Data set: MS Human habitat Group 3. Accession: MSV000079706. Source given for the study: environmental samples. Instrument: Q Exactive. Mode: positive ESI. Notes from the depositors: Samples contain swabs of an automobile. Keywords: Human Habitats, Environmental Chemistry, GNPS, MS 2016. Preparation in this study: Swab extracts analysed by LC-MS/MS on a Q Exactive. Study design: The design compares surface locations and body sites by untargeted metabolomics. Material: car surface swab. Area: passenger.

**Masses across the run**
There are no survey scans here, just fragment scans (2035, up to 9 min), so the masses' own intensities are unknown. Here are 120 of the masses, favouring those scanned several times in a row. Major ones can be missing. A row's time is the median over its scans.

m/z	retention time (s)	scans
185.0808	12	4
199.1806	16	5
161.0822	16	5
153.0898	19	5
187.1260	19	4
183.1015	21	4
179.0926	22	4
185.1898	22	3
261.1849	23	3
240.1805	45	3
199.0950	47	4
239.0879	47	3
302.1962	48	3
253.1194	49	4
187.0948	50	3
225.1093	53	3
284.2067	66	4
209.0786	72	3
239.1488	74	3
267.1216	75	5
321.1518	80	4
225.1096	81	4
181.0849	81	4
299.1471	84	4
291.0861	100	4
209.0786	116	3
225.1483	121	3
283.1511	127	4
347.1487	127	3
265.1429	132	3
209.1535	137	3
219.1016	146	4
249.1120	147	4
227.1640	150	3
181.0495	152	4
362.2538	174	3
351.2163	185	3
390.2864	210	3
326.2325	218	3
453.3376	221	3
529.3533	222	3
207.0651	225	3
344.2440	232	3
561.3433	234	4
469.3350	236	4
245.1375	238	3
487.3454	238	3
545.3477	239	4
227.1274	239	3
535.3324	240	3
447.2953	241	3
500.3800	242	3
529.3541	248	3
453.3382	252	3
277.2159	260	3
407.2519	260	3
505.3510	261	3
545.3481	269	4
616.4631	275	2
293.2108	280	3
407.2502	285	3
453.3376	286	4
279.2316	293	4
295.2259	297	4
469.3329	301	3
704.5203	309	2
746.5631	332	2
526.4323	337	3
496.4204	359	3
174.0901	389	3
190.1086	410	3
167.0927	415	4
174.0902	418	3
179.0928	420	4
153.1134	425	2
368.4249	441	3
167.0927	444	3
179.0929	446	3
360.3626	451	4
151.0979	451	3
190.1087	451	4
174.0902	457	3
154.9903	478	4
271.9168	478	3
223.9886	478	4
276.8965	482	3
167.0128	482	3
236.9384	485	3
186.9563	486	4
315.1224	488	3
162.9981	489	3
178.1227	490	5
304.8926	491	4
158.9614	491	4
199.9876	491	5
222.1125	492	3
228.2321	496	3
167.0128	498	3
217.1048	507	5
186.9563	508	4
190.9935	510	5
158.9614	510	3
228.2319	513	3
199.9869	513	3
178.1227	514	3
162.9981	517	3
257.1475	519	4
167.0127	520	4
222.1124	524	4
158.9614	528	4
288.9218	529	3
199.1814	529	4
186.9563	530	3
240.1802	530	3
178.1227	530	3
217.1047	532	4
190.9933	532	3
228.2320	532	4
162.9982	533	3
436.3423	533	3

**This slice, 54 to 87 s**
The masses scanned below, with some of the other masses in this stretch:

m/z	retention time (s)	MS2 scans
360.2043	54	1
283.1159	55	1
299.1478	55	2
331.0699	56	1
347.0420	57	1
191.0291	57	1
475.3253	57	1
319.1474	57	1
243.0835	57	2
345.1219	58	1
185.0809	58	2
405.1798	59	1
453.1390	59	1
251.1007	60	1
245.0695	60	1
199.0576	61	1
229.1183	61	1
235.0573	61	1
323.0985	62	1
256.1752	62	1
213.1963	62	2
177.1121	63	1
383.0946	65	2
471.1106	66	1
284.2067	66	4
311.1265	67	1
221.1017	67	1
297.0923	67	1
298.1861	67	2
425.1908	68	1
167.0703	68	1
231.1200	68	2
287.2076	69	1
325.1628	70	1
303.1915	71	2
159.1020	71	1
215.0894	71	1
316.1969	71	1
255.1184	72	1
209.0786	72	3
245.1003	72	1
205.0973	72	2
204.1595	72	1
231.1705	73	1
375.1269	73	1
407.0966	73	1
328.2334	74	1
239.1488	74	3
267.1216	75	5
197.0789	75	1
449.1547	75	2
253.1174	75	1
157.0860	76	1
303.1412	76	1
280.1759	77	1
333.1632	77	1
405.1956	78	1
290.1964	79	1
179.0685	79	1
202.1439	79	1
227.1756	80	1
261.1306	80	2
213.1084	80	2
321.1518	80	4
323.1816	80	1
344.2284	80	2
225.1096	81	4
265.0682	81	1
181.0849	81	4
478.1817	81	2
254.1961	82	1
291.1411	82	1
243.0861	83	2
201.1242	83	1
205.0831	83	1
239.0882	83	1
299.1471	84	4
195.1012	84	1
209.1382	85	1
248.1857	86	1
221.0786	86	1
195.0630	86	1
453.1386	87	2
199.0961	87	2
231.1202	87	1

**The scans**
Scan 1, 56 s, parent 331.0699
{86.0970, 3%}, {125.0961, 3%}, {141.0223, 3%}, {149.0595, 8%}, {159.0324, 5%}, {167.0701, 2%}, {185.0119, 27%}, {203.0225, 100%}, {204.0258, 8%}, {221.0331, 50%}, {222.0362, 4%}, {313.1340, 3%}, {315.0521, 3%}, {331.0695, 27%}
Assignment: Tentative formulas, best first: C12H16N2O7P+, score 0.13. Precursor loses C6H10O4 to 185.0119.

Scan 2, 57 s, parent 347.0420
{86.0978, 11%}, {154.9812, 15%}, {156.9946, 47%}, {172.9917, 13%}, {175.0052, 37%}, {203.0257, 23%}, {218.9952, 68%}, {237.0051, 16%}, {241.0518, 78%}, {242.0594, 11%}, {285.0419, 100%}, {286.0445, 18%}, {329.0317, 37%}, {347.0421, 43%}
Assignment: Reads as metal adduct ion.

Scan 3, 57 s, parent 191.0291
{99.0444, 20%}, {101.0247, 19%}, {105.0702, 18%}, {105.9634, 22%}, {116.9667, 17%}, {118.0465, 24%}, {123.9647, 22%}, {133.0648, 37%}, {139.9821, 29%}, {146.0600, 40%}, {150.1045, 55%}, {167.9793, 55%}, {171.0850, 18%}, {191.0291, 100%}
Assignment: Unassigned.

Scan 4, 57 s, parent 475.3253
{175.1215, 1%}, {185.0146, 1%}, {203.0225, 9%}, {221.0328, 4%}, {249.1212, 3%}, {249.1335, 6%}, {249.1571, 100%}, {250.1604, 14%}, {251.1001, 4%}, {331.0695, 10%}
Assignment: Ion formula probably C24H44N4NaO4+. Another ion of the same compound would help confirm this.
Annotated peaks:
251.1001 C10H16N2NaO4+
249.1335 C10H18N4NaO2+

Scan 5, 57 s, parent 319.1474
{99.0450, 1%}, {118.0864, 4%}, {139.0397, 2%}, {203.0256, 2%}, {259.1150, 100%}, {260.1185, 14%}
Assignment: Tentative formulas, best first: C17H23N2O2S+, score 0.29.

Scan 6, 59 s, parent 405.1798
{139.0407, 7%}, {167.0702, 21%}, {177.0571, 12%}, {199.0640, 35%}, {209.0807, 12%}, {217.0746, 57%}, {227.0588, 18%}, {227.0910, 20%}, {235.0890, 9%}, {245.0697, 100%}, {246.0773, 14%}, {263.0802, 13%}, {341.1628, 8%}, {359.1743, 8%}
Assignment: Tentative formulas, best first: C16H29N4O6S+, score 0.15.

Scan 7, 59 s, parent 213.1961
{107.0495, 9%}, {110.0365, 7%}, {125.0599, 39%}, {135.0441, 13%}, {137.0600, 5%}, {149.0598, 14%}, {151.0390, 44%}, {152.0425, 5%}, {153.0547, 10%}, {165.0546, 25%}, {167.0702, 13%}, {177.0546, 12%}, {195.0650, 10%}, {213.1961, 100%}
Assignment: Unassigned.

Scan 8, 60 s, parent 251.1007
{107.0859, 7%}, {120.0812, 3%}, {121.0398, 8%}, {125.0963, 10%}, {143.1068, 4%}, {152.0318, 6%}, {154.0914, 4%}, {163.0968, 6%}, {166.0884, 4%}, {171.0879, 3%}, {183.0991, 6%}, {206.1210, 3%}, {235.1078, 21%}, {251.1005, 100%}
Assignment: C10H16N2NaO4+; most likely C10H16N2O4 as [M+Na]+. No structure assigned. A better scan would help confirm this.
Possible structures for C10H16N2O4 [M+Na]+ (probability):
0.23 3-(3,6-dioxo-5-propan-2-ylpiperazin-2-yl)propanoic acid, CC(C)C1NC(=O)C(CCC(=O)O)NC1=O
0.77 other
Annotated peaks:
251.1005 precursor
183.0991 C8H16NaO3+ (loss of C2N2O)
163.0968 C7H15O4+ (loss of C3HN2Na)
152.0318 C5H7NNaO3+ (loss of C5H9NO)
143.1068 C8H15O2+
125.0963 C8H13O+
121.0398 C6H5N2O+
120.0812 C8H10N+
107.0859 C8H11+

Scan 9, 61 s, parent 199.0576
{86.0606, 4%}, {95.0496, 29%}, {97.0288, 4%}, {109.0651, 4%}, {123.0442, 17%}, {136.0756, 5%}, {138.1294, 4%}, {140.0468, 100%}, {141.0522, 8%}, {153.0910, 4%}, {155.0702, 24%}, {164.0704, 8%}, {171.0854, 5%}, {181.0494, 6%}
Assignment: Ion formula probably C7H12NaO5+. This spectrum alone may not be enough to confirm it.
Annotated peaks:
140.0468 C7H8O3+•
123.0442 C7H7O2+
95.0496 C6H7O+

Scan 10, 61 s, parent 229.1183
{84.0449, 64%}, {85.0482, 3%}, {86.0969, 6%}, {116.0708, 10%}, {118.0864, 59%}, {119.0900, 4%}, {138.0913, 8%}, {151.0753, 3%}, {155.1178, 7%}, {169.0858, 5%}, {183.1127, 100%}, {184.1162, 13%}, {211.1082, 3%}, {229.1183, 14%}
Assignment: Appears at about the same time as scan 8, and the two masses fit one molecule, C10H16N2O4, as [M+Na]+ there and [M+H]+ here. Level 3: C10H16N2O4 | [M+H]+ | Pyroglutamylvaline or isomer | CC(C)C(NC(=O)C1CCC(=O)N1)C(=O)O.
Annotated peaks:
229.1183 precursor
211.1082 C10H15N2O3+ (loss of H2O)
183.1127 C9H15N2O2+ (loss of CH2O2)
155.1178 C8H15N2O+ (loss of C2H2O3)
138.0913 C8H12NO+ (loss of C2H5NO3)
118.0864 C5H12NO2+
116.0708 C5H10NO2+
86.0969 C5H12N+
84.0449 C4H6NO+

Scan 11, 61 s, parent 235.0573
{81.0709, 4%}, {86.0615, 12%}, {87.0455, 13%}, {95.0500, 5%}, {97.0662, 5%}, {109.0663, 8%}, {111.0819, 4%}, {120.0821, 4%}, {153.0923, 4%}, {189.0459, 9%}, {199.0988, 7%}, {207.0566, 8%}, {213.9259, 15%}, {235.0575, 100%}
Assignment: Small ions: 95.0500 C6H7O+.

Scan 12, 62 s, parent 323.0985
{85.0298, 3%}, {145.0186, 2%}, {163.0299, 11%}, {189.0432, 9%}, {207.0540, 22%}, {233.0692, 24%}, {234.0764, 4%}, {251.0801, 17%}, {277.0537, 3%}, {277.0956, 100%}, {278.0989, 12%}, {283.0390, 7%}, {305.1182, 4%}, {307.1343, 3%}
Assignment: Reads as metal adduct ion.

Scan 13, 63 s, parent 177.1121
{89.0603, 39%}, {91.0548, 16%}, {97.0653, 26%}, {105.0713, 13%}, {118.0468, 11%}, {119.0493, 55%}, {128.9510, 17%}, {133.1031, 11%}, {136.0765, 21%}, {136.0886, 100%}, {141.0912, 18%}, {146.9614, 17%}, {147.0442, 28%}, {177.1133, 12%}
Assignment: Ion formula probably C8H17O4+. Some main peaks are unassigned, so the spectrum may be mixed.

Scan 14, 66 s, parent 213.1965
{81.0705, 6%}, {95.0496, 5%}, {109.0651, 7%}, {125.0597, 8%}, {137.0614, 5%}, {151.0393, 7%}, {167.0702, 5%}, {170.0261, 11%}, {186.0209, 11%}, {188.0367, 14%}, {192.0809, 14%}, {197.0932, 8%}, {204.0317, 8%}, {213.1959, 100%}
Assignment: Small ions: 81.0705 C6H9+.

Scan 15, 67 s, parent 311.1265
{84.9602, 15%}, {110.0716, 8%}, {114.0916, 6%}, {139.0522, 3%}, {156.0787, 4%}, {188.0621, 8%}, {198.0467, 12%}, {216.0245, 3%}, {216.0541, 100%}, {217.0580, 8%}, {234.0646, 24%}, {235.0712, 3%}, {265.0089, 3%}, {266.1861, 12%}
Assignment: Small ions: 114.0916 C6H12NO+, 110.0716 C5H8N3+.

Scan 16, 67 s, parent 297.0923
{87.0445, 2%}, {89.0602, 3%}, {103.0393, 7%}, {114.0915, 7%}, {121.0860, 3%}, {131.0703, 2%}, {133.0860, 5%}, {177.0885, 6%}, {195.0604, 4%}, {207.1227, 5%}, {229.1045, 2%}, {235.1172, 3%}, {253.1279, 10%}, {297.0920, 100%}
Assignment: Small ions: 131.0703 C6H11O3+, 114.0915 C6H12NO+, 103.0393 C4H7O3+, 89.0602 C4H9O2+, 87.0445 C4H7O2+. Possible markers: 89.0602 (polyethylene glycol unit).

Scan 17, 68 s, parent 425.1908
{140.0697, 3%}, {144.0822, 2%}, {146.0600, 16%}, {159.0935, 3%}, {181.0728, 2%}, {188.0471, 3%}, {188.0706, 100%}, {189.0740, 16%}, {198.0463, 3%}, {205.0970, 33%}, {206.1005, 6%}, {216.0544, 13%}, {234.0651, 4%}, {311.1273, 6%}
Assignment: No confident match or formula.

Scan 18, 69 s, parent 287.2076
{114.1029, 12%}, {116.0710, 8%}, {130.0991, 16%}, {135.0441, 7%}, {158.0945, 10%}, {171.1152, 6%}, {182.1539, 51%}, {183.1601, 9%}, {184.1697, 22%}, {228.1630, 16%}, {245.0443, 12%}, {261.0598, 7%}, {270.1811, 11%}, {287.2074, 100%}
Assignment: Ion formula probably C13H27N4O3+.
Annotated peaks:
287.2074 precursor
270.1811 C13H24N3O3+ (loss of NH3)
184.1697 C11H22NO+
182.1539 C11H20NO+
135.0441 C8H7O2+
116.0710 C5H10NO2+
114.1029 C5H12N3+

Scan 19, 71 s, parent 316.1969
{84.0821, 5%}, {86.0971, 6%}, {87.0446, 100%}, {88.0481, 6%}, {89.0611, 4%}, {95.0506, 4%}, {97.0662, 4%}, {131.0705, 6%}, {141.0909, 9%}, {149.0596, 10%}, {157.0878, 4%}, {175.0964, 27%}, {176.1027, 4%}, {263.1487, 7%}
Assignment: Ion formula probably C12H30NO8+. Another ion of the same compound would help confirm this.
Annotated peaks:
263.1487 C12H23O6+ (loss of 2 H2O + NH3)
149.0596 C9H9O2+
141.0909 C8H13O2+
131.0705 C6H11O3+
87.0446 C4H7O2+
86.0971 C5H12N+

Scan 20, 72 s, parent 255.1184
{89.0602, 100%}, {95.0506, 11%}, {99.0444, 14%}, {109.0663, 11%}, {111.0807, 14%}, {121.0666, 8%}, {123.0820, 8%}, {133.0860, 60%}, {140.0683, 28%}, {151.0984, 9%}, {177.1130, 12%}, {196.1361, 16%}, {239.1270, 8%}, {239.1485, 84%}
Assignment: Small ions: 111.0807 C7H11O+, 99.0444 C5H7O2+, 89.0602 C4H9O2+. Possible markers: 89.0602 (polyethylene glycol unit).

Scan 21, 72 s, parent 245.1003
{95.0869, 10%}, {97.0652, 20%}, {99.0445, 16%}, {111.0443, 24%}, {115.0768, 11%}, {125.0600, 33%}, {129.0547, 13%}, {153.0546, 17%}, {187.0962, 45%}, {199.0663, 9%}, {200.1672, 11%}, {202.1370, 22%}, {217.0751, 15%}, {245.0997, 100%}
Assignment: Ion formula probably C9H18NaO6+. Another ion of the same compound would help confirm this.

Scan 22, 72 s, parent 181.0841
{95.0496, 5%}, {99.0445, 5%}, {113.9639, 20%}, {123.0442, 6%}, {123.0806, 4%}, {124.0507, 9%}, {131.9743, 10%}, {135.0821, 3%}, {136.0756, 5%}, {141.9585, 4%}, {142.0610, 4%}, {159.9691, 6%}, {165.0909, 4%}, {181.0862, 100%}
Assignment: Small ions: 142.0610 C5H8N3O2+, 124.0507 C5H6N3O+, 123.0806 C8H11O+, 123.0442 C7H7O2+, 99.0445 C5H7O2+.

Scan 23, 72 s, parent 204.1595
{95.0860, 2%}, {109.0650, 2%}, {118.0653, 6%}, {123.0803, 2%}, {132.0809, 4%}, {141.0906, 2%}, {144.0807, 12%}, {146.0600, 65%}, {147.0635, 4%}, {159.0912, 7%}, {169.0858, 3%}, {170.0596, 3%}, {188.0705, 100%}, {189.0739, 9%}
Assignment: Ion formula probably C10H22NO3+. This spectrum alone may not be enough to confirm it. Some main peaks are unassigned, so the spectrum may be mixed.

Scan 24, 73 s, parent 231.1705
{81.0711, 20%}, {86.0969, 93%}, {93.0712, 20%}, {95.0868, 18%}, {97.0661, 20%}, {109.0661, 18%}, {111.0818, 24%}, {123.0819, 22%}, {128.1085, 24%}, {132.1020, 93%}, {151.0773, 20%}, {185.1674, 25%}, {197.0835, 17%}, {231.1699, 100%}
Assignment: Ion formula probably C11H23N2O3+. A better scan would help confirm this.

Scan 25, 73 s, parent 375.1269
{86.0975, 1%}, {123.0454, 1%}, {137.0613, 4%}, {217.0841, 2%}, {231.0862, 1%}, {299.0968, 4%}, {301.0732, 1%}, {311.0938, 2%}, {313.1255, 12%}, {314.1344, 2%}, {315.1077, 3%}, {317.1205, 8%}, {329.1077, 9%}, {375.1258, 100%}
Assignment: Ion formula probably C14H24NaO10+. Another ion of the same compound would help confirm this.
Annotated peaks:
375.1258 precursor
317.1205 C12H22NaO8+ (loss of C2H2O2)
315.1077 C14H19O8+
313.1255 C13H22NaO7+ (loss of CH2O3)
299.0968 C10H19O10+ (loss of C4H5Na)
231.0862 C10H15O6+

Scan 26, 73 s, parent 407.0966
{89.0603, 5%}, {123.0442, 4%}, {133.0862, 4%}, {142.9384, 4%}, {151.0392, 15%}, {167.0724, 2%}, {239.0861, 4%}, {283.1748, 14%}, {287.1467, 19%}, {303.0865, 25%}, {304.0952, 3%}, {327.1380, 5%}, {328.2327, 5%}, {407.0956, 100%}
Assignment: Small ions: 123.0442 C7H7O2+, 89.0603 C4H9O2+. Possible markers: 89.0603 (polyethylene glycol unit).

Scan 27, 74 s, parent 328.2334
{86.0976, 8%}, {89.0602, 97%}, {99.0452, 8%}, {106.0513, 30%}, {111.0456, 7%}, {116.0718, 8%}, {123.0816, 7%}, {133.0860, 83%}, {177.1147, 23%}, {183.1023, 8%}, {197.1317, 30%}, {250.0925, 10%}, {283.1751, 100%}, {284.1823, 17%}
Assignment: Ion formula probably C14H34NO7+. A better scan would help confirm this.
Annotated peaks:
283.1751 C12H27O7+ (loss of C2H7N)
177.1147 C11H15NO+•
123.0816 C8H11O+
89.0602 C4H9O2+

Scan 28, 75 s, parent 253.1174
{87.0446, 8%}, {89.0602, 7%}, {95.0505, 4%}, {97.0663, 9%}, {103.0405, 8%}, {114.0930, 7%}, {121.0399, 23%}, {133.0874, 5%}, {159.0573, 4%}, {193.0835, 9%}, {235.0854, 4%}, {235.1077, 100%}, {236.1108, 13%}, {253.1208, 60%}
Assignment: Tentative formulas, best first: C12H17N2O4+, score 0.83. The first would be C12H16N2O4 as [M+H]+. Assuming C12H17N2O4+: assigned product ions: 235.1077 C12H15N2O3+, 121.0399 C6H5N2O+, 89.0602 C4H9O2+, 87.0446 C4H7O2+. Precursor loses H2O to 235.1077.

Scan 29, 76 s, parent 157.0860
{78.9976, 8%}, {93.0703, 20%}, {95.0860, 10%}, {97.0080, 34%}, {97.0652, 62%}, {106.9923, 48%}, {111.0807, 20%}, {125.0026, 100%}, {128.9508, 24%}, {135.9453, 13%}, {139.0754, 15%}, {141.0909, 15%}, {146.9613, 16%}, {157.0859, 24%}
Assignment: C8H13O3+; most likely C8H12O3 as [M+H]+. No structure assigned. Some main peaks are unassigned, so the spectrum may be mixed.

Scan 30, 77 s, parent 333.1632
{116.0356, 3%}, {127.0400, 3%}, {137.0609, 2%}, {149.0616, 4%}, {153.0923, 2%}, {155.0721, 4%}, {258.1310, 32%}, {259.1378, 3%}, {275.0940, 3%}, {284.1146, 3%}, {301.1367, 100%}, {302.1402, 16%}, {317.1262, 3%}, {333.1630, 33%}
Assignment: Tentative formulas, best first: C18H25N2O2S+, score 0.10. Precursor loses CH4O to 301.1367, C2H5NO2 to 258.1310.

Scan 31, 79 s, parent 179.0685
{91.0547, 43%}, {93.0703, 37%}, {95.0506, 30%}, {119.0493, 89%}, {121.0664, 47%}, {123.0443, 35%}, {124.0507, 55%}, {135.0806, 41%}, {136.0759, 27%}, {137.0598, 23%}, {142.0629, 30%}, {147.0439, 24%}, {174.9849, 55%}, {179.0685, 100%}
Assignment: Elutes with scan 29, and together they fit one molecule, C8H12O3, as [M+H]+ there and [M+Na]+ here. Going by this scan only: Small ions: 135.0806 C9H11O+, 124.0507 C5H6N3O+, 123.0443 C7H7O2+, 93.0703 C7H9+.

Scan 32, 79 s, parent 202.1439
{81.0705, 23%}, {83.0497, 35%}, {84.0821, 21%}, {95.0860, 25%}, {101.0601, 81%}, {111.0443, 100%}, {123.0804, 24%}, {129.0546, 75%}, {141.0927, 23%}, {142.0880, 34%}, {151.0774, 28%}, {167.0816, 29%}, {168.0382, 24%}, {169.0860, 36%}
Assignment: C10H20NO3+; most likely C10H16O3 as [M+NH4]+. No structure assigned.

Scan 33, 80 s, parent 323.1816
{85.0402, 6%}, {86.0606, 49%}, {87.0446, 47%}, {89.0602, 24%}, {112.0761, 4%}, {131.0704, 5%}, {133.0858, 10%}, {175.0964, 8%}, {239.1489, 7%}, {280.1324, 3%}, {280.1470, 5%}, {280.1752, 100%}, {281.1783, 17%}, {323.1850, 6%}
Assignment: Tentative formulas, best first: C13H27N2O7+, score 0.27. Small ions: 131.0704 C6H11O3+, 89.0602 C4H9O2+, 87.0446 C4H7O2+, 86.0606 C4H8NO+, 85.0402 C3H5N2O+. Possible markers: 89.0602 (polyethylene glycol unit).

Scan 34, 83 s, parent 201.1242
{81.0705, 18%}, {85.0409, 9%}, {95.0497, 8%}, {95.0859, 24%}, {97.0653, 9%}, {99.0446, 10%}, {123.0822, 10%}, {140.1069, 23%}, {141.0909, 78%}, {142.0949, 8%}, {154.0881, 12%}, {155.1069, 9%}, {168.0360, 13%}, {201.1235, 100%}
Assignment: C9H17N2O3+; most likely C9H16N2O3 as [M+H]+. No structure assigned.
Annotated peaks:
201.1235 precursor
141.0909 C8H13O2+ (loss of CH4N2O)
140.1069 C8H14NO+ (loss of CH3NO2)
99.0446 C5H7O2+
97.0653 C6H9O+
95.0859 C7H11+
95.0497 C6H7O+
81.0705 C6H9+

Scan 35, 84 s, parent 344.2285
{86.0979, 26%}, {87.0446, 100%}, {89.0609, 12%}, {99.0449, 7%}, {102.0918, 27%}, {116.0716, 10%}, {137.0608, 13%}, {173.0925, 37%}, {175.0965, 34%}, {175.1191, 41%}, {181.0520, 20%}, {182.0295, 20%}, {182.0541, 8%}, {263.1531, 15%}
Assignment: Ion formula C14H34NO8+; adduct and structure open. Class: Organooxygen compounds. A better scan would help confirm this.
Annotated peaks:
175.0965 C8H15O4+
137.0608 C8H9O2+
99.0449 C5H7O2+
87.0446 C4H7O2+

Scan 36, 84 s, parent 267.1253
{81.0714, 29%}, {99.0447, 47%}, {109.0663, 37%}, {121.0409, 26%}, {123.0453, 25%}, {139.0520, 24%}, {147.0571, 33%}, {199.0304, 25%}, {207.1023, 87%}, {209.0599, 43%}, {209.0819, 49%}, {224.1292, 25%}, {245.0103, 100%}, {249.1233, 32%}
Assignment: Unknown.

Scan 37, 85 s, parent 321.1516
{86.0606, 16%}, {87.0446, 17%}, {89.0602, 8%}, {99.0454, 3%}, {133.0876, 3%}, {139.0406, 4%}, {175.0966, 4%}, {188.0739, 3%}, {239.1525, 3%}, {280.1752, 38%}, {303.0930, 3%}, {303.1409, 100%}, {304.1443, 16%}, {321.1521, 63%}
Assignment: Precursor loses H2O to 303.1409. Small ions: 89.0602 C4H9O2+, 87.0446 C4H7O2+, 86.0606 C4H8NO+.

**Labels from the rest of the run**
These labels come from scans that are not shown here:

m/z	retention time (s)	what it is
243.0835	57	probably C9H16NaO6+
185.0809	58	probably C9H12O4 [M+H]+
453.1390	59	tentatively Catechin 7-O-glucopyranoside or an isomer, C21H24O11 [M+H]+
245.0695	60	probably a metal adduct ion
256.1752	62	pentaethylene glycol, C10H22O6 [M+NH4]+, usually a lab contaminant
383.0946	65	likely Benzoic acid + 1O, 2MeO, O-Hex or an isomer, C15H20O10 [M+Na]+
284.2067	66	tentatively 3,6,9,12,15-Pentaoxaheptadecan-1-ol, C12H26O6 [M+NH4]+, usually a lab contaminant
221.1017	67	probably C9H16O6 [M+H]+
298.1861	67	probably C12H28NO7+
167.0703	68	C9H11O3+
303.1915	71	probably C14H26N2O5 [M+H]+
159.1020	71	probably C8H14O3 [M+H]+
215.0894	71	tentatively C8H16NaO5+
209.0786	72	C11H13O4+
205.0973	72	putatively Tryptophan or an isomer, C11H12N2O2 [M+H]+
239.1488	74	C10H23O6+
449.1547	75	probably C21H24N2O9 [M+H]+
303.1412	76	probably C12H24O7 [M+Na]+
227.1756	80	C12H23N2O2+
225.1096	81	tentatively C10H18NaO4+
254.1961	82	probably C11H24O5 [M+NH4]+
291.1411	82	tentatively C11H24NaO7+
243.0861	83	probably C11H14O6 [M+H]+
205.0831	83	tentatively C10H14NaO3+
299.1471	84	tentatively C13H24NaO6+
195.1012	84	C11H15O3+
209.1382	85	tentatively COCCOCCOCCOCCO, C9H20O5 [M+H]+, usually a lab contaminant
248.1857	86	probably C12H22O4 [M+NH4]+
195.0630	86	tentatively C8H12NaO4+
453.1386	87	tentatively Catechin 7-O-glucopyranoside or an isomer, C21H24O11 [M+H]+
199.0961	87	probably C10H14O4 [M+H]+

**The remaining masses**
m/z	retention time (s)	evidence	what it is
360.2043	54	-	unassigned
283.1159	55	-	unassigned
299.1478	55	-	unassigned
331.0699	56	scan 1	unassigned
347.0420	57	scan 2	probably a metal adduct ion
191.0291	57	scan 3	unassigned
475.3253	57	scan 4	tentatively C24H44N4NaO4+
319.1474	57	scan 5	unassigned
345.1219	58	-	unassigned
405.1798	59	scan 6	unassigned
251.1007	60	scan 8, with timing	probably [M+Na]+ of the molecule that gives 229.1183 (tentatively Pyroglutamylvaline or an isomer)
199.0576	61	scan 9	tentatively C7H12NaO5+
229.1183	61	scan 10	tentatively Pyroglutamylvaline or an isomer, C10H16N2O4 [M+H]+
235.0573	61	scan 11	unassigned
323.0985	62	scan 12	probably a metal adduct ion
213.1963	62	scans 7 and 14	unassigned
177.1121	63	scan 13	tentatively C8H17O4+ (the spectrum may be mixed)
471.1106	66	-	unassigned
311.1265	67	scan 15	unassigned
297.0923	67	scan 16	unassigned
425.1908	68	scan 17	unassigned
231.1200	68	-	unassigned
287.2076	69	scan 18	tentatively C13H27N4O3+
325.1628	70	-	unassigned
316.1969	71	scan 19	tentatively C12H30NO8+
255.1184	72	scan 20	unassigned
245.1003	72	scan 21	tentatively C9H18NaO6+
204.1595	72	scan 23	tentatively C10H22NO3+ (the spectrum may be mixed)
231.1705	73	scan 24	tentatively C11H23N2O3+
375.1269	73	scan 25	tentatively C14H24NaO10+
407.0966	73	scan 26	unassigned
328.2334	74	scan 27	tentatively C14H34NO7+
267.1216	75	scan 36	unassigned
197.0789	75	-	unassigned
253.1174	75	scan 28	unassigned
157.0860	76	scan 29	probably C8H12O3 [M+H]+ (the spectrum may be mixed)
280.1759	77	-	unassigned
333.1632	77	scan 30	unassigned
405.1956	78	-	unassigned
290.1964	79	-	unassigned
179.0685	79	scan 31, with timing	probably [M+Na]+ of the molecule that gives 157.0860 (C8H12O3)
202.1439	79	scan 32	probably C10H16O3 [M+NH4]+
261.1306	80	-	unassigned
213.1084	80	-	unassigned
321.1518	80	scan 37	unassigned
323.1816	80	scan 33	unassigned
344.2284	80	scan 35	probably C14H34NO8+
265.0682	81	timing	probably [M+Na]+ of the molecule that gives 243.0861 (C11H14O6)
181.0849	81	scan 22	unassigned
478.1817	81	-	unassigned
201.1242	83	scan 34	probably C9H16N2O3 [M+H]+
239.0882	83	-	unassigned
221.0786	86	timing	probably [M+Na]+ of the molecule that gives 199.0961 (C10H14O4)
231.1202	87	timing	probably [M+Na]+ of the molecule that gives 209.1382 (tentatively COCCOCCOCCOCCO), usually a lab contaminant

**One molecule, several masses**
- At 61 s, 2 masses probably come from one molecule, tentatively Pyroglutamylvaline or an isomer (C10H16N2O4): 229.1183 [M+H]+ and 251.1007 [M+Na]+.
- At 76 s, 2 masses probably come from one molecule, C8H12O3: 157.0860 [M+H]+ and 179.0685 [M+Na]+.
- At 83 s, 2 masses probably come from one molecule, C11H14O6: 243.0861 [M+H]+ and 265.0682 [M+Na]+.
- At 85 s, 2 masses probably come from one molecule, tentatively COCCOCCOCCOCCO (C9H20O5), usually a lab contaminant: 209.1382 [M+H]+ and 231.1202 [M+Na]+.
- At 87 s, 2 masses probably come from one molecule, C10H14O4: 199.0961 [M+H]+ and 221.0786 [M+Na]+.